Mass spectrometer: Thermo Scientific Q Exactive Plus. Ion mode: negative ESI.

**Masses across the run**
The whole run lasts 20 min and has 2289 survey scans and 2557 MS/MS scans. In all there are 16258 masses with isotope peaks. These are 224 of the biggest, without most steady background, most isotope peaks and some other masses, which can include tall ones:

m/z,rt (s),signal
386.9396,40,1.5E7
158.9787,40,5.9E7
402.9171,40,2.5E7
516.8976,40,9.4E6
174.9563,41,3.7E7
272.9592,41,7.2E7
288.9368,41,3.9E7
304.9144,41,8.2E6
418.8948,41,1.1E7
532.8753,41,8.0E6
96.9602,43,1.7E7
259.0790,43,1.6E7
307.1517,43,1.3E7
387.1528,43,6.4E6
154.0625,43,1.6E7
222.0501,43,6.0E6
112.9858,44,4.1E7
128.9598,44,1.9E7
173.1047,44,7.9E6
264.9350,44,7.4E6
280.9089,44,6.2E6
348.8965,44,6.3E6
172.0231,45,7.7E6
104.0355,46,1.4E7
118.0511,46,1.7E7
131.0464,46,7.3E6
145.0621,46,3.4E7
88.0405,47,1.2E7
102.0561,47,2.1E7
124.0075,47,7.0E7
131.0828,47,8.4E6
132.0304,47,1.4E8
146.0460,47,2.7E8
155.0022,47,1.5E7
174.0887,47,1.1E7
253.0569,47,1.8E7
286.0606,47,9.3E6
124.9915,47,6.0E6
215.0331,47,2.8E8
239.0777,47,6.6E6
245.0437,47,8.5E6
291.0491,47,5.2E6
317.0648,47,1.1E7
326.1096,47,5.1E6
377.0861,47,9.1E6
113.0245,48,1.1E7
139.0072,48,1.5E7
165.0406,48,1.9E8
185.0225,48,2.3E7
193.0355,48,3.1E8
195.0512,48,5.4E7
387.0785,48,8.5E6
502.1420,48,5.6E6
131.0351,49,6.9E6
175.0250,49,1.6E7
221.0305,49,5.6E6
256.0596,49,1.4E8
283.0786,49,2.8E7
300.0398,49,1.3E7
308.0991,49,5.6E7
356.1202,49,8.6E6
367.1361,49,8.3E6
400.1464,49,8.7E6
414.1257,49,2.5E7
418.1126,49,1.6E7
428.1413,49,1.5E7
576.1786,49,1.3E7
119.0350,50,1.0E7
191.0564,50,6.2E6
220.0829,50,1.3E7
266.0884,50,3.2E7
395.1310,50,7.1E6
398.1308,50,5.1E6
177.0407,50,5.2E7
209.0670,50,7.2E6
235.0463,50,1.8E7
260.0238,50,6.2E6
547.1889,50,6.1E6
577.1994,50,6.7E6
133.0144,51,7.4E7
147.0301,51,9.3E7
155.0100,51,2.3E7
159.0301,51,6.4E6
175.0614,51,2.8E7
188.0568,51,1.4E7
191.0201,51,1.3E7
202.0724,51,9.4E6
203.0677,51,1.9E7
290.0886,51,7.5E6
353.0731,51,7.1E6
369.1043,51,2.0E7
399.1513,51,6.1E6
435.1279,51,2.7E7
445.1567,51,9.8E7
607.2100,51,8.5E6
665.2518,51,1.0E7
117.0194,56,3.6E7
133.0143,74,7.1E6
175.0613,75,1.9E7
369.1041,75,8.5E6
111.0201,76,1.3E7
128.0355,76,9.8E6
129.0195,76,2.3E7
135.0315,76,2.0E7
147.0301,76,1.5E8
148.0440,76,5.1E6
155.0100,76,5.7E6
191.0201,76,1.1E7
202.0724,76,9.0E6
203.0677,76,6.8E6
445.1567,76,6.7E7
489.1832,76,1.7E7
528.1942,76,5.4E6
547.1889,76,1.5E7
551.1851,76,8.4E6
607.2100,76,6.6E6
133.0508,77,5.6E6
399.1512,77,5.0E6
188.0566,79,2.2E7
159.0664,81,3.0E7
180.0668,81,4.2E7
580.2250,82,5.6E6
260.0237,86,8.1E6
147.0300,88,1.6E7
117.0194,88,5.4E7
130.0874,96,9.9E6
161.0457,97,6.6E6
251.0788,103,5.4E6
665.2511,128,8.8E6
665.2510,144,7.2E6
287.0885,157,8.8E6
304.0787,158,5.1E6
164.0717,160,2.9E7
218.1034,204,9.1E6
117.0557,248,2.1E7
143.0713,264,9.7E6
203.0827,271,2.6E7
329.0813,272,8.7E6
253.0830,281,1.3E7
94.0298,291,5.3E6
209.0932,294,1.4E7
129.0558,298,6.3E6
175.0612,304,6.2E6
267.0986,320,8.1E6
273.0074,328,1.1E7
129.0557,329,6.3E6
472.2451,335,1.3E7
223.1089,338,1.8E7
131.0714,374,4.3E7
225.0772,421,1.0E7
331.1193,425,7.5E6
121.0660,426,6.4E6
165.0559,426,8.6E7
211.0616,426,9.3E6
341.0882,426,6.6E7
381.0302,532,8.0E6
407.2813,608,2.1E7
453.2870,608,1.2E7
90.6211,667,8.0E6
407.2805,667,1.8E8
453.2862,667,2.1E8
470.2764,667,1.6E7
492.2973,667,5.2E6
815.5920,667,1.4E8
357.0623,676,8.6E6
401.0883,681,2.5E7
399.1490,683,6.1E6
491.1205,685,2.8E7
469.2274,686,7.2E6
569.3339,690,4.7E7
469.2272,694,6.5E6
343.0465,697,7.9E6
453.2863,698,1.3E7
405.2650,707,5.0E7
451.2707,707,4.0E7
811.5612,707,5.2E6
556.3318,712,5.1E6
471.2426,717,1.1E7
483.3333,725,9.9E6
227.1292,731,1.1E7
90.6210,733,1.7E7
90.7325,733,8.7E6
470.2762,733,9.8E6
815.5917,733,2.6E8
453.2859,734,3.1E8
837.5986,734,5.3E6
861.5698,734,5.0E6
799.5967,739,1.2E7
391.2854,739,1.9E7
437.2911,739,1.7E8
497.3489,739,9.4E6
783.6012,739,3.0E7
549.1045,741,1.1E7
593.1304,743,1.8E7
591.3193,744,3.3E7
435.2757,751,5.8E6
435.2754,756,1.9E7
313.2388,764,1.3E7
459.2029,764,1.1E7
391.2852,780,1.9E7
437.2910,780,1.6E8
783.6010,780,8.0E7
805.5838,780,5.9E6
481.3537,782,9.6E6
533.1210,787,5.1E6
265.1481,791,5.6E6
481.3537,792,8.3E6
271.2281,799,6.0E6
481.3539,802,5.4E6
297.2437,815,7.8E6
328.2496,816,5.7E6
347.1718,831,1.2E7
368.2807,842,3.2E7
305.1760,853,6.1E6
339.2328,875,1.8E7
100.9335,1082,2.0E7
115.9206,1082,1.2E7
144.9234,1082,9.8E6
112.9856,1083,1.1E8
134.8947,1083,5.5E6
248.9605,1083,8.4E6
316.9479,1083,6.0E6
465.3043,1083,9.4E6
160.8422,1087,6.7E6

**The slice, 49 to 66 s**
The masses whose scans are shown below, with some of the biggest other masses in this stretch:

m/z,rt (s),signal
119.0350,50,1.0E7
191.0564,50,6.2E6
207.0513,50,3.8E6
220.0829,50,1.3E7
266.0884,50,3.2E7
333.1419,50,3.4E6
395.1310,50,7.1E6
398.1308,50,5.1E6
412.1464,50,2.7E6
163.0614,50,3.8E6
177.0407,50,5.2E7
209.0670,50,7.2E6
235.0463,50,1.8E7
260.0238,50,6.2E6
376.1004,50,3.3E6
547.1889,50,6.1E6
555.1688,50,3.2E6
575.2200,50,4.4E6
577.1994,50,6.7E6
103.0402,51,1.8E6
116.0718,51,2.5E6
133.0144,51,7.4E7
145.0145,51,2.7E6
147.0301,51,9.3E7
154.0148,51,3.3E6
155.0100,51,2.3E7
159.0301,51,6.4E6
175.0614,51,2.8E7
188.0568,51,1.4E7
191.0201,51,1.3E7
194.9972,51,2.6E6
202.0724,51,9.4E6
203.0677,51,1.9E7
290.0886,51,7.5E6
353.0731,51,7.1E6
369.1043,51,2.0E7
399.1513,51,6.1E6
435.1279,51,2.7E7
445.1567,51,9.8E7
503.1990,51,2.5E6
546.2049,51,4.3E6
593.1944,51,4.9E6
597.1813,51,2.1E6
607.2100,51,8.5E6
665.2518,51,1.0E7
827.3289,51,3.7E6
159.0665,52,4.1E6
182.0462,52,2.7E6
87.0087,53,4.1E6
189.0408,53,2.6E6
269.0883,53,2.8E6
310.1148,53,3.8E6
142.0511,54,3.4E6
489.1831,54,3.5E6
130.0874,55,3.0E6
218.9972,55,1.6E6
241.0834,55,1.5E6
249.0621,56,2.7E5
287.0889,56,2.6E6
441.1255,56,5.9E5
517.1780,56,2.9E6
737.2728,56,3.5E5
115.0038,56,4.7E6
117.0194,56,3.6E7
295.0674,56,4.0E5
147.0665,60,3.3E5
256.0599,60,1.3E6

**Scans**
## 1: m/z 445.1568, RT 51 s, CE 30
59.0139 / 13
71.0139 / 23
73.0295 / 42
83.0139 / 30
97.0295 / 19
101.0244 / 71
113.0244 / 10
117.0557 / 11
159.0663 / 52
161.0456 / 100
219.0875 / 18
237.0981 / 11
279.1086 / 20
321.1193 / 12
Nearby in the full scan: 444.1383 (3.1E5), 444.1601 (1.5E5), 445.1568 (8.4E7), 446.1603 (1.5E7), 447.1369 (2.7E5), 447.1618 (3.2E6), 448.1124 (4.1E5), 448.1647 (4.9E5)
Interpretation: Ion formula C16H29O14-; adduct and structure open.
Assigned peaks: m/z 59.0139 C2H3O2-; m/z 71.0139 C3H3O2-; m/z 73.0295 C3H5O2-; m/z 83.0139 C4H3O2-; m/z 97.0295 C5H5O2-; m/z 101.0244 C4H5O3-; m/z 113.0244 C5H5O3-; m/z 117.0557 C5H9O3-; m/z 159.0663 C7H11O4-; m/z 161.0456 C6H9O5-; m/z 219.0875 C9H15O6-; m/z 237.0981 C9H17O7-; m/z 279.1086 C11H19O8- (C5H10O6 lost); m/z 321.1193 C13H21O9- (C3H8O5 lost)

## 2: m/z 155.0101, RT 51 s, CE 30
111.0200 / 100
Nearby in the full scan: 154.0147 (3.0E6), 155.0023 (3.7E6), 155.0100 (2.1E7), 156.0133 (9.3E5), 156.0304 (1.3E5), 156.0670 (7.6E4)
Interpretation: Ion C5H3N2O4-, likely [M-H]- of C5H4N2O4; structure open.
Assigned peaks: m/z 111.0200 C4H3N2O2- (CO2 lost)
Ranked candidates for C5H4N2O4 [M-H]-: 0.36 Orotic acid, O=C(O)c1cc(O)nc(O)n1; 0.64 none of these

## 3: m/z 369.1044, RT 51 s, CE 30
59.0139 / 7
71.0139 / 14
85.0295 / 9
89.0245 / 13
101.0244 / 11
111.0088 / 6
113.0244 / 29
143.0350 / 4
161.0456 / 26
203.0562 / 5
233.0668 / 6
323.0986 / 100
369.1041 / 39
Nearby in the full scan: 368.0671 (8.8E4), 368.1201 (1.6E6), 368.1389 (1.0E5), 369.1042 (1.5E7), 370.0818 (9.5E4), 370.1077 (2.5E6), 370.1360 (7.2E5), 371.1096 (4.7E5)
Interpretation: Level 3: related to the [M+HCOO]- ion of Trehalose, OCC1OC(OC2OC(CO)C(O)C(O)C2O)C(O)C(O)C1O, with -H2O (-18.0106 Da). That gives C13H21O12-. The scaffold is a hypothesis.
Assigned peaks: m/z 59.0139 C2H3O2-; m/z 71.0139 C3H3O2-; m/z 89.0245 C3H5O3-; m/z 101.0244 C4H5O3-; m/z 113.0244 C5H5O3-; m/z 143.0350 C6H7O4-; m/z 161.0456 C6H9O5-; m/z 323.0986 C12H19O10- (CH2O2 lost); m/z 369.1041 C13H21O12- precursor

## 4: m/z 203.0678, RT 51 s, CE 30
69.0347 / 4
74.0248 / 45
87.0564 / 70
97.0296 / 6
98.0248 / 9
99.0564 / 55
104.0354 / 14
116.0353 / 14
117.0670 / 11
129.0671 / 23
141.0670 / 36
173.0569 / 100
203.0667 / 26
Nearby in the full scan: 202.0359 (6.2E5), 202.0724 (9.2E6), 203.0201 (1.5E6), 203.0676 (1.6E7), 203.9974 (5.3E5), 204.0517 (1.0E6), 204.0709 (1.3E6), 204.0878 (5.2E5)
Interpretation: Tentatively 2-[(2-acetamidoacetyl)amino]-3-hydroxypropanoic acid, CC(=O)NCC(=O)NC(CO)C(=O)O or a related isomer (C7H12N2O5, [M-H]-).
Assigned peaks: m/z 69.0347 C4H5O- (C3H6N2O4 lost); m/z 74.0248 C2H4NO2- (C5H7NO3 lost); m/z 87.0564 C3H7N2O- (C4H4O4 lost); m/z 97.0296 C5H5O2- (C2H6N2O3 lost); m/z 98.0248 C4H4NO2- (C3H7NO3 lost); m/z 99.0564 C4H7N2O- (C3H4O4 lost); m/z 104.0354 C3H6NO3- (C4H5NO2 lost); m/z 116.0353 C4H6NO3- (C3H5NO2 lost); m/z 117.0670 C4H9N2O2- (C3H2O3 lost); m/z 129.0671 C5H9N2O2- (C2H2O3 lost); m/z 141.0670 C6H9N2O2- (CH2O3 lost); m/z 173.0569 C6H9N2O4- (CH2O lost); m/z 203.0667 C7H11N2O5- precursor

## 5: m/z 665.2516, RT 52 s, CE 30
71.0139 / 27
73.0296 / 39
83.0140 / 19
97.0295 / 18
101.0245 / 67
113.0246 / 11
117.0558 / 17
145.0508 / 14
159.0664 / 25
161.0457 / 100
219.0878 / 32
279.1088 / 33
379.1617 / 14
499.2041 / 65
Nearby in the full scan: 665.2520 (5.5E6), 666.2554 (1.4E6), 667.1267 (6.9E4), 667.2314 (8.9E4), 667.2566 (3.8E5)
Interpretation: Best ion formula, uncertain: C25H45O20-.
Assigned peaks: m/z 71.0139 C3H3O2-; m/z 73.0296 C3H5O2-; m/z 83.0140 C4H3O2-; m/z 97.0295 C5H5O2-; m/z 101.0245 C4H5O3-; m/z 113.0246 C5H5O3-; m/z 117.0558 C5H9O3-; m/z 145.0508 C6H9O4-; m/z 159.0664 C7H11O4-; m/z 161.0457 C6H9O5-; m/z 219.0878 C9H15O6-; m/z 279.1088 C11H19O8-; m/z 379.1617 C16H27O10-; m/z 499.2041 C20H35O14- (C5H10O6 lost)

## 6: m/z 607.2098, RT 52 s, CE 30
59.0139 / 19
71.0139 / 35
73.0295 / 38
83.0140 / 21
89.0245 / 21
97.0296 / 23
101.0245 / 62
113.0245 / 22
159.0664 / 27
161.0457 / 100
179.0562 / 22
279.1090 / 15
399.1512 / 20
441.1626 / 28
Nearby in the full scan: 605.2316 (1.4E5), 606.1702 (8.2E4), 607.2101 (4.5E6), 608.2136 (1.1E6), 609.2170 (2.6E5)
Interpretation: Ion formula C22H39O19-; adduct and structure open.
Assigned peaks: m/z 59.0139 C2H3O2-; m/z 71.0139 C3H3O2-; m/z 73.0295 C3H5O2-; m/z 83.0140 C4H3O2-; m/z 89.0245 C3H5O3-; m/z 97.0296 C5H5O2-; m/z 101.0245 C4H5O3-; m/z 113.0245 C5H5O3-; m/z 159.0664 C7H11O4-; m/z 161.0457 C6H9O5-; m/z 179.0562 C6H11O6-; m/z 279.1090 C11H19O8-; m/z 399.1512 C15H27O12-; m/z 441.1626 C17H29O13- (C5H10O6 lost)

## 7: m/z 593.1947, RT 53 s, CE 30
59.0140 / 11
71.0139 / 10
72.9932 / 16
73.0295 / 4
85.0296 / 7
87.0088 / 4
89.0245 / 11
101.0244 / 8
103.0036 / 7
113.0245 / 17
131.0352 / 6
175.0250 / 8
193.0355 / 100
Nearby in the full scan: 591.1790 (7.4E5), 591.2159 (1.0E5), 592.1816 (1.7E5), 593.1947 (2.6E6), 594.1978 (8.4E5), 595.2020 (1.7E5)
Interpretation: Appears at about the same time as scan 6, and the two masses fit one molecule, C20H36O17, as [M+CH3COO]- there and [M+HCOO]- here. The ion is then C21H37O19-.
Assigned peaks: m/z 59.0140 C2H3O2-; m/z 71.0139 C3H3O2-; m/z 72.9932 C2HO3-; m/z 73.0295 C3H5O2-; m/z 85.0296 C4H5O2-; m/z 87.0088 C3H3O3-; m/z 89.0245 C3H5O3-; m/z 101.0244 C4H5O3-; m/z 103.0036 C3H3O4-; m/z 113.0245 C5H5O3-; m/z 131.0352 C5H7O4-; m/z 175.0250 C6H7O6-; m/z 193.0355 C6H9O7-

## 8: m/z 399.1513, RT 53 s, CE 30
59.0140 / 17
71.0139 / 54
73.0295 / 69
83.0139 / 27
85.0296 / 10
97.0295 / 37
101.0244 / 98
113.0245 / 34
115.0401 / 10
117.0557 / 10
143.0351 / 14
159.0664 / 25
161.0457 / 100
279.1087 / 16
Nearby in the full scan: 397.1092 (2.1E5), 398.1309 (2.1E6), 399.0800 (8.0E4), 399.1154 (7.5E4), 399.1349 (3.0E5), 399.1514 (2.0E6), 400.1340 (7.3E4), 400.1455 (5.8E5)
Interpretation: Elutes with scan 1, and the two masses fit one molecule, C15H28O12, as [M+HCOO]- there and [M-H]- here. The ion is then C15H27O12-.
Assigned peaks: m/z 59.0140 C2H3O2-; m/z 71.0139 C3H3O2-; m/z 73.0295 C3H5O2-; m/z 83.0139 C4H3O2-; m/z 85.0296 C4H5O2-; m/z 97.0295 C5H5O2-; m/z 101.0244 C4H5O3-; m/z 113.0245 C5H5O3-; m/z 115.0401 C5H7O3-; m/z 117.0557 C5H9O3-; m/z 143.0351 C6H7O4-; m/z 159.0664 C7H11O4-; m/z 161.0457 C6H9O5-; m/z 279.1087 C11H19O8- (C4H8O4 lost)

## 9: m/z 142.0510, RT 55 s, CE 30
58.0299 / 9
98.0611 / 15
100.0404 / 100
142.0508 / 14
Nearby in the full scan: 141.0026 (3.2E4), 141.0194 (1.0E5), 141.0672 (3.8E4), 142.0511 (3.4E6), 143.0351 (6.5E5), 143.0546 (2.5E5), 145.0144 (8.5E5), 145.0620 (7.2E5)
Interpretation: Ion C6H8NO3-, likely [M-H]- of C6H9NO3; structure open.
Assigned peaks: m/z 58.0299 C2H4NO- (C4H4O2 lost); m/z 98.0611 C5H8NO- (CO2 lost); m/z 100.0404 C4H6NO2- (C2H2O lost); m/z 142.0508 C6H8NO3- precursor
Ranked candidates for C6H9NO3 [M-H]-: 0.11 1-acetylazetidine-2-carboxylic acid, CC(=O)N1CCC1C(=O)O; 0.06 1-acetamidocyclopropane-1-carboxylic acid, CC(=O)NC1(C(=O)O)CC1; 0.04 2-acetamidobut-2-enoic acid, CC=C(NC(C)=O)C(=O)O; 0.79 none of these

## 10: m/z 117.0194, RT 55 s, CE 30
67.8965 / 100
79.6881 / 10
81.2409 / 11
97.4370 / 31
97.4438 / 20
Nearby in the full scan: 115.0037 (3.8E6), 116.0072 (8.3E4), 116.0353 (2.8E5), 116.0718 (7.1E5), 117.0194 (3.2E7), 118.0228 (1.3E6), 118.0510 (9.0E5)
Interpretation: Best ion formula, uncertain: C4H5O4-. May be an in-source fragment. Some main peaks are unassigned, so the spectrum may be mixed.

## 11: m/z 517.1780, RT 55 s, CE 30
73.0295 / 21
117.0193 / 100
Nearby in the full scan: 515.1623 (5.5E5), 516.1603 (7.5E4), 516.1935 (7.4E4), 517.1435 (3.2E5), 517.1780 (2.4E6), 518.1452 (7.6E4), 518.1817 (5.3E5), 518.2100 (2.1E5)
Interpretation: Best ion formula, uncertain: C19H33O16-. Another ion of the same compound would help confirm this.
Assigned peaks: m/z 73.0295 C3H5O2-; m/z 117.0193 C4H5O4-

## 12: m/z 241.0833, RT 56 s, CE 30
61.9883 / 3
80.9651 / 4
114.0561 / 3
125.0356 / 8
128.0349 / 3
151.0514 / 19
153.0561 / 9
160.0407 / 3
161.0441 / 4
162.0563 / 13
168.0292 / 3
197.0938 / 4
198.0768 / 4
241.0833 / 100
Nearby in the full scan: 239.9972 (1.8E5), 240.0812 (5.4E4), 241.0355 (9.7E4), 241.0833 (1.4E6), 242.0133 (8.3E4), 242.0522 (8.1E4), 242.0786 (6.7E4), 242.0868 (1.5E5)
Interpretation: Ion formula C10H13N2O5-; adduct and structure open.
Assigned peaks: m/z 114.0561 C5H8NO2- (C5H5NO3 lost); m/z 125.0356 C5H5N2O2- (C5H8O3 lost); m/z 128.0349 C5H6NO3- (C5H7NO2 lost); m/z 151.0514 C7H7N2O2- (C3H6O3 lost); m/z 153.0561 C8H9O3- (C2H4N2O2 lost); m/z 160.0407 C9H6NO2-; m/z 162.0563 C9H8NO2- (CH5NO3 lost); m/z 197.0938 C9H13N2O3- (CO2 lost); m/z 198.0768 C9H12NO4- (HNCO lost); m/z 241.0833 C10H13N2O5- precursor

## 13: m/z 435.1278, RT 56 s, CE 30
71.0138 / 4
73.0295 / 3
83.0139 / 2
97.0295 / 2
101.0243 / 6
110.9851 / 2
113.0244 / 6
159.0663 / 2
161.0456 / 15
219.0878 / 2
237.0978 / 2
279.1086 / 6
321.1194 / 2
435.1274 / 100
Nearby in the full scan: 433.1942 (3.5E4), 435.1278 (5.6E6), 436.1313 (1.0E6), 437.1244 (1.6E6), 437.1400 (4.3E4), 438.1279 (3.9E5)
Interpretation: Appears at about the same time as scan 1, and the two masses fit one molecule, C15H28O12, as [M+HCOO]- there and [M+Cl]- here. That would make the ion C15H28ClO12-.
Assigned peaks: m/z 71.0138 C3H3O2-; m/z 73.0295 C3H5O2-; m/z 83.0139 C4H3O2-; m/z 97.0295 C5H5O2-; m/z 101.0243 C4H5O3-; m/z 110.9851 C2H4ClO3-; m/z 113.0244 C5H5O3-; m/z 159.0663 C7H11O4-; m/z 161.0456 C6H9O5-; m/z 219.0878 C9H15O6-; m/z 237.0978 C9H17O7- (C6H11ClO5 lost); m/z 279.1086 C11H19O8- (C4H9ClO4 lost); m/z 321.1194 C13H21O9-; m/z 435.1274 C15H28ClO12- precursor

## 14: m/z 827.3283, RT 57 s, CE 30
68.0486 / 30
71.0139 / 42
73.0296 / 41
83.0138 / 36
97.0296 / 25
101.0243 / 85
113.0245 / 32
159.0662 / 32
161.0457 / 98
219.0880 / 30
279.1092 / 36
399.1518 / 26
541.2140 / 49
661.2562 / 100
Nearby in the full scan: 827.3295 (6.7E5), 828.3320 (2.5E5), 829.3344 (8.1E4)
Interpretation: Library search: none. No confident formula.

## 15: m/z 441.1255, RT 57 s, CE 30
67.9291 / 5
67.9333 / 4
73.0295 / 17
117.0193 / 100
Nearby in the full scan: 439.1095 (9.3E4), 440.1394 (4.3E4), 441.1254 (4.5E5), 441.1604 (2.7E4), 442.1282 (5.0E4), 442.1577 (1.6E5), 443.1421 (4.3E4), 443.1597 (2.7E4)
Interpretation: Ion formula C16H25O14-; adduct and structure open.
Assigned peaks: m/z 73.0295 C3H5O2-; m/z 117.0193 C4H5O4-

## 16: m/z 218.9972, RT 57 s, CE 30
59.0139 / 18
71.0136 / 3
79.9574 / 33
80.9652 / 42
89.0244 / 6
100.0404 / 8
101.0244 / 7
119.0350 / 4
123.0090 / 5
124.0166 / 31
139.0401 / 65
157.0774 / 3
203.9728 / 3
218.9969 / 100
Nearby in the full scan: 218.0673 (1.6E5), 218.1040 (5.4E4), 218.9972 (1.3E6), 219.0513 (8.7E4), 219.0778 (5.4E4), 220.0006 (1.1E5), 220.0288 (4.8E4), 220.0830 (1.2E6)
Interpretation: Ion C7H7O6S-, likely [M-H]- of C7H8O6S; structure open.
Assigned peaks: m/z 59.0139 C2H3O2- (C5H4O4S lost); m/z 71.0136 C3H3O2- (C4H4O4S lost); m/z 80.9652 HO3S- (C7H6O3 lost); m/z 89.0244 C3H5O3- (C4H2O3S lost); m/z 101.0244 C4H5O3- (C3H2O3S lost); m/z 119.0350 C4H7O4- (C3O2S lost); m/z 124.0166 C6H4O3-•; m/z 139.0401 C7H7O3- (SO3 lost); m/z 218.9969 C7H7O6S- precursor
Ranked candidates for C7H8O6S [M-H]-: 0.13 COc1cc(OS(=O)(=O)O)ccc1O (in silico); 0.09 (4-hydroxy-2-methoxyphenyl) hydrogen sulfate, COc1cc(O)ccc1OS(=O)(=O)O; 0.06 2-methylpyrogallol sulfate, COc1c(O)cccc1OS(=O)(=O)O; 0.72 none of these

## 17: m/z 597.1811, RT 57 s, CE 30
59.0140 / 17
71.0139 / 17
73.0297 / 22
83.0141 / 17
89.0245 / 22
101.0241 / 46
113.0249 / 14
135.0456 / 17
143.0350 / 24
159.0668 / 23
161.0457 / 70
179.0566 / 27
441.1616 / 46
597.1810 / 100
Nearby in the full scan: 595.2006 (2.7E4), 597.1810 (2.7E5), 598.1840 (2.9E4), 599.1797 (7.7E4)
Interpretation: Ion C21H38ClO17-, likely [M+Cl]- of C21H38O17; structure open. Another ion of the same compound would help confirm this.
Assigned peaks: m/z 59.0140 C2H3O2-; m/z 71.0139 C3H3O2-; m/z 73.0297 C3H5O2-; m/z 83.0141 C4H3O2-; m/z 89.0245 C3H5O3-; m/z 101.0241 C4H5O3-; m/z 113.0249 C5H5O3-; m/z 135.0456 C8H7O2-; m/z 143.0350 C6H7O4-; m/z 159.0668 C7H11O4-; m/z 161.0457 C6H9O5-; m/z 179.0566 C6H11O6-; m/z 441.1616 C17H29O13- (C4H9ClO4 lost); m/z 597.1810 C21H38ClO17- precursor

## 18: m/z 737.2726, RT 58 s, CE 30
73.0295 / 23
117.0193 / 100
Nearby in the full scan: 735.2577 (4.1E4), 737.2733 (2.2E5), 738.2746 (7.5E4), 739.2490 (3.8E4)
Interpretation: The ion is best explained as C28H49O22-.
Assigned peaks: m/z 73.0295 C3H5O2-; m/z 117.0193 C4H5O4-

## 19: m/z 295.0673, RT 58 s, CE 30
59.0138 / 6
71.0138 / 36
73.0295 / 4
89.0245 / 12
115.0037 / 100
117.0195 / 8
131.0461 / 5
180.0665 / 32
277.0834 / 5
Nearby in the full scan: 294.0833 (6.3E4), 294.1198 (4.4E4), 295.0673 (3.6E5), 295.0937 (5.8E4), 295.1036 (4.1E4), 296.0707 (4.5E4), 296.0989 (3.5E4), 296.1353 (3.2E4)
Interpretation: Ion formula C10H15O10-; adduct and structure open.
Assigned peaks: m/z 59.0138 C2H3O2-; m/z 71.0138 C3H3O2-; m/z 73.0295 C3H5O2-; m/z 89.0245 C3H5O3-; m/z 115.0037 C4H3O4- (C6H12O6 lost); m/z 117.0195 C4H5O4- (C6H10O6 lost)

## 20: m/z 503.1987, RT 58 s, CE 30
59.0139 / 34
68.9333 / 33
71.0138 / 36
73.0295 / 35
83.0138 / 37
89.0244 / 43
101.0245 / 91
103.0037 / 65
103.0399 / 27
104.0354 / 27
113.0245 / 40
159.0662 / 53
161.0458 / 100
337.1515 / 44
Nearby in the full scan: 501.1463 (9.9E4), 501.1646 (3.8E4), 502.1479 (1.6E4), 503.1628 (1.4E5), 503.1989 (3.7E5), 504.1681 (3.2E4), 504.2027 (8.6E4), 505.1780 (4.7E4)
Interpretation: Ion C19H35O15-, likely [M+HCOO]- of C18H34O13; structure open.
Assigned peaks: m/z 59.0139 C2H3O2-; m/z 71.0138 C3H3O2-; m/z 73.0295 C3H5O2-; m/z 83.0138 C4H3O2-; m/z 89.0244 C3H5O3-; m/z 101.0245 C4H5O3-; m/z 103.0037 C3H3O4-; m/z 103.0399 C4H7O3-; m/z 113.0245 C5H5O3-; m/z 159.0662 C7H11O4-; m/z 161.0458 C6H9O5-; m/z 337.1515 C14H25O9- (C5H10O6 lost)

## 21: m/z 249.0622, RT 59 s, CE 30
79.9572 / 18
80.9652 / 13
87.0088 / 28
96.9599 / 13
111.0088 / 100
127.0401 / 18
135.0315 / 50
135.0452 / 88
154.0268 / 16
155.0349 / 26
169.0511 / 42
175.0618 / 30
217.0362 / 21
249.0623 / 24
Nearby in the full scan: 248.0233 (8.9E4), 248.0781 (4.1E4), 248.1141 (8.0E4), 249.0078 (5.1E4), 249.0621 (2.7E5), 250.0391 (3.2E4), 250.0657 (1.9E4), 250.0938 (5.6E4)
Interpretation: Best ion formula, uncertain: C9H13O8-.
Assigned peaks: m/z 87.0088 C3H3O3- (C6H10O5 lost); m/z 111.0088 C5H3O3- (C4H10O5 lost); m/z 127.0401 C6H7O3- (C3H6O5 lost); m/z 135.0452 C8H7O2-; m/z 154.0268 C7H6O4-•; m/z 155.0349 C7H7O4- (C2H6O4 lost); m/z 169.0511 C8H9O4- (CH4O4 lost); m/z 175.0618 C7H11O5- (C2H2O3 lost); m/z 217.0362 C8H9O7- (CH4O lost); m/z 249.0623 C9H13O8- precursor

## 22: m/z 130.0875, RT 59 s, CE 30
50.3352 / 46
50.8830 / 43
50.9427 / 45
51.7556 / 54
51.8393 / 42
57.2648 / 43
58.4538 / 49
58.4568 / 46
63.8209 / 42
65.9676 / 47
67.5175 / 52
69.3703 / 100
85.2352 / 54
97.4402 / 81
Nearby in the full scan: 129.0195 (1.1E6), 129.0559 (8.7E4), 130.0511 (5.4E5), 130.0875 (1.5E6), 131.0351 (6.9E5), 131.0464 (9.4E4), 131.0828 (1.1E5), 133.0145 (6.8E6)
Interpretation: Ion formula C6H12NO2-; adduct and structure open. This scan alone may not settle the call. Some main peaks are unassigned, so the spectrum may be mixed.

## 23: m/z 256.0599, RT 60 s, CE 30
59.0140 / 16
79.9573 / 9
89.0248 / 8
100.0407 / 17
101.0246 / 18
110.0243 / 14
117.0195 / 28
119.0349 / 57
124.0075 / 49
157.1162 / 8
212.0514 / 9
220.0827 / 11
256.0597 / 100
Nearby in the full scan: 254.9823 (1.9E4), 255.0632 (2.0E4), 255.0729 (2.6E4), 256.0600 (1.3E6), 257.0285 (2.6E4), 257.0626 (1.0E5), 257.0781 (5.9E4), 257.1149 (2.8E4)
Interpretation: [M+Cl]- of C8H15NO6; best candidate, uncertain: N-acetylglucosamine, CC(=O)NC1C(O)OC(CO)C(O)C1O.
Assigned peaks: m/z 59.0140 C2H3O2- (C6H12ClNO4 lost); m/z 89.0248 C3H5O3- (C5H10ClNO3 lost); m/z 100.0407 C4H6NO2- (C4H9ClO4 lost); m/z 101.0246 C4H5O3- (C4H10ClNO3 lost); m/z 110.0243 C5H4NO2-; m/z 117.0195 C4H5O4- (C4H10ClNO2 lost); m/z 119.0349 C4H7O4- (C4H8ClNO2 lost); m/z 220.0827 C8H14NO6- (HCl lost); m/z 256.0597 C8H15ClNO6- precursor
Ranked candidates for C8H15NO6 [M+Cl]-: 0.53 N-acetylglucosamine, CC(=O)NC1C(O)OC(CO)C(O)C1O; 0.14 N-Acetyl-D-Mannosamine, CC(=O)NC(C=O)C(O)C(O)C(O)CO; 0.33 none of these

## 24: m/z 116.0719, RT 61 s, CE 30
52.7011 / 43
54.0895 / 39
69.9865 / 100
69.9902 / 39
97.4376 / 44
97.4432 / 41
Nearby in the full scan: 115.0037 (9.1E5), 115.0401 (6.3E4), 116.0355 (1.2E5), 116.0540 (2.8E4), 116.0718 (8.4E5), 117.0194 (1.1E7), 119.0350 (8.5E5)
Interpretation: Ion formula C5H10NO2-; adduct and structure open. This scan alone may not settle the call. Some main peaks are unassigned, so the spectrum may be mixed.

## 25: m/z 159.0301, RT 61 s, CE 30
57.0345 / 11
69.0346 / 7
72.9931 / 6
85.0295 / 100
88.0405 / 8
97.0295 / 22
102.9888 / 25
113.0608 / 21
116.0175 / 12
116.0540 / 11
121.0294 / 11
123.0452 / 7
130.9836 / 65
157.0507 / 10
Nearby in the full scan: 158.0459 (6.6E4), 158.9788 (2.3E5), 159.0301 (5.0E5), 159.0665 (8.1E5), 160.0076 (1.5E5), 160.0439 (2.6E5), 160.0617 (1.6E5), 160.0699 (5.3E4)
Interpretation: Ion formula C6H7O5-; adduct and structure open. The spectrum may be mixed.

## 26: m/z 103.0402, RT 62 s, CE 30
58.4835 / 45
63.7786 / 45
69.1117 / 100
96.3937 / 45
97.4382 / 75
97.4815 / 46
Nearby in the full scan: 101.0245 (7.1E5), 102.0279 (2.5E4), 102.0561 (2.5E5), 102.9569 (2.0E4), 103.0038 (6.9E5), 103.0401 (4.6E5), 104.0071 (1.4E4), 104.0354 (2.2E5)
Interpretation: Appears at about the same time as scan 20, whose fragments include this mass, so it may be a piece formed before the scan. Without that clue: Ion formula C4H7O3-; adduct and structure open. This scan alone may not settle the call. Some main peaks are unassigned, so the spectrum may be mixed. The spectrum may be mixed.

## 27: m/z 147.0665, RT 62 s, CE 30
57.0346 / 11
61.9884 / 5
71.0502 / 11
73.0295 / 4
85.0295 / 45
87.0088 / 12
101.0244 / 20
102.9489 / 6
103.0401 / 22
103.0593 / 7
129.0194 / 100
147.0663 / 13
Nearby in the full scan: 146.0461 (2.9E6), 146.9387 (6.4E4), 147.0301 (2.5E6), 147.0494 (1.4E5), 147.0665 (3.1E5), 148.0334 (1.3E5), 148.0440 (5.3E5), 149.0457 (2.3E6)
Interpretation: Ion formula C6H11O4-; adduct and structure open. The spectrum may be mixed.
Assigned peaks: m/z 57.0346 C3H5O- (C3H6O3 lost); m/z 71.0502 C4H7O- (C2H4O3 lost); m/z 73.0295 C3H5O2- (C3H6O2 lost); m/z 85.0295 C4H5O2- (C2H6O2 lost); m/z 87.0088 C3H3O3- (C3H8O lost); m/z 101.0244 C4H5O3- (C2H6O lost); m/z 103.0401 C4H7O3- (C2H4O lost); m/z 147.0663 C6H11O4- precursor

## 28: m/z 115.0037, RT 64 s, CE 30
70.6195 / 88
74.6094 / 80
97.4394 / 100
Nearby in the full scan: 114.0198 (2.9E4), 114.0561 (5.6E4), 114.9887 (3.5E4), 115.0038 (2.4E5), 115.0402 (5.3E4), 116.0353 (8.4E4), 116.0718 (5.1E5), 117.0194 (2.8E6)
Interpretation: Ion formula C4H3O4-; adduct and structure open. This scan alone may not settle the call. Some main peaks are unassigned, so the spectrum may be mixed.

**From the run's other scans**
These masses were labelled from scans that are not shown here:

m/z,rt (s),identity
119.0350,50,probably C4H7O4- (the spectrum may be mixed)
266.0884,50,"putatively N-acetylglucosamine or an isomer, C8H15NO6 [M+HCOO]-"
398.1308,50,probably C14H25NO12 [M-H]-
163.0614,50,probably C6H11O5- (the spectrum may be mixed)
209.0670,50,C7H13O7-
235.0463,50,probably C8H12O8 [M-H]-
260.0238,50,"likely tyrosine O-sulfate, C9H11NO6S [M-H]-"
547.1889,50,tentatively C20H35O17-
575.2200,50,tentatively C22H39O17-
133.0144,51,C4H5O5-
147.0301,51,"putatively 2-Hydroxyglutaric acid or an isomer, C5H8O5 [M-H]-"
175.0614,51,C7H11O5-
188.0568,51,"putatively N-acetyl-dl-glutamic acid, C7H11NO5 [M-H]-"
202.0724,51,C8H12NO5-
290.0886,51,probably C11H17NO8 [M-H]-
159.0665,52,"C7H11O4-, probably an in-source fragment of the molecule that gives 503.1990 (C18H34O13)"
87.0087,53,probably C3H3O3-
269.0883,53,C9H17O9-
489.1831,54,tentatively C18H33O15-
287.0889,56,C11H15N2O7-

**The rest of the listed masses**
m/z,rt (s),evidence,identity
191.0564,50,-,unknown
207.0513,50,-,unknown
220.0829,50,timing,probably [M-H]- of the molecule that gives 266.0884 (putatively N-acetylglucosamine or an isomer)
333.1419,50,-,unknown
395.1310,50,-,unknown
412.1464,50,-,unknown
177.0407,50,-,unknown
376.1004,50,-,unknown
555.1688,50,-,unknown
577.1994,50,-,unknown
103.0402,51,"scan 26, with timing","C4H7O3-, probably an in-source fragment of the molecule that gives 503.1990 (C18H34O13)"
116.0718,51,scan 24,probably C5H10NO2- (the spectrum may be mixed)
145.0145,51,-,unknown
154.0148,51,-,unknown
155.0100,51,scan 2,probably C5H4N2O4 [M-H]-
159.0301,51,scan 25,probably C6H7O5- (the spectrum may be mixed)
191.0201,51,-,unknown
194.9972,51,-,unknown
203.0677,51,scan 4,"tentatively 2-[(2-acetamidoacetyl)amino]-3-hydroxypropanoic acid or an isomer, C7H12N2O5 [M-H]-"
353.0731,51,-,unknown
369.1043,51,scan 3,C13H21O12-
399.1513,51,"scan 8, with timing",probably [M-H]- of the molecule that gives 445.1567 (C15H28O12)
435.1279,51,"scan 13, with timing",probably [M+Cl]- of the molecule that gives 445.1567 (C15H28O12)
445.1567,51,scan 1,"C16H29O14-, which with 399.1513 and 435.1279 fits [M+HCOO]- of C15H28O12"
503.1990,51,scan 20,probably C18H34O13 [M+HCOO]-
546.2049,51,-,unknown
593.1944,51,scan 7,probably C21H37O19-
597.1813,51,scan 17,probably C21H38O17 [M+Cl]-
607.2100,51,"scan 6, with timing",probably [M+HCOO]- of the molecule that gives 597.1813 (C21H38O17)
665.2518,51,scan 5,tentatively C25H45O20-
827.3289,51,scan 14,unknown
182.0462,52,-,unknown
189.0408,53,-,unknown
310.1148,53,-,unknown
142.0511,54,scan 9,probably C6H9NO3 [M-H]-
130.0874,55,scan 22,probably C6H12NO2- (the spectrum may be mixed)
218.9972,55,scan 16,probably C7H8O6S [M-H]-
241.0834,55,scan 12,C10H13N2O5-
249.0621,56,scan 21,tentatively C9H13O8-
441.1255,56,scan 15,C16H25O14-
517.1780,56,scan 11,tentatively C19H33O16-
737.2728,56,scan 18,C28H49O22-
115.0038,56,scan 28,probably C4H3O4- (the spectrum may be mixed)
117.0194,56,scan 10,tentatively C4H5O4- (the spectrum may be mixed)
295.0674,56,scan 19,C10H15O10-
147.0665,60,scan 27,C6H11O4- (the spectrum may be mixed)
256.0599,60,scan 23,"tentatively N-acetylglucosamine, C8H15NO6 [M+Cl]-"

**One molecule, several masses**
- At 50 s, 2 masses probably come from one molecule, putatively N-acetylglucosamine or an isomer (C8H15NO6): 266.0884 [M+HCOO]- and 220.0829 [M-H]-.
- At 51 s, 3 masses probably come from one molecule, C18H34O13: 503.1990 [M+HCOO]-, 103.0402 fragment and 159.0665 fragment.
- At 51 s, 2 masses probably come from one molecule, C21H38O17: 597.1813 [M+Cl]- and 607.2100 [M+HCOO]-.
- At 51 s, 3 masses probably come from one molecule, C15H28O12: 445.1567 [M+HCOO]-, 399.1513 [M-H]- and 435.1279 [M+Cl]-.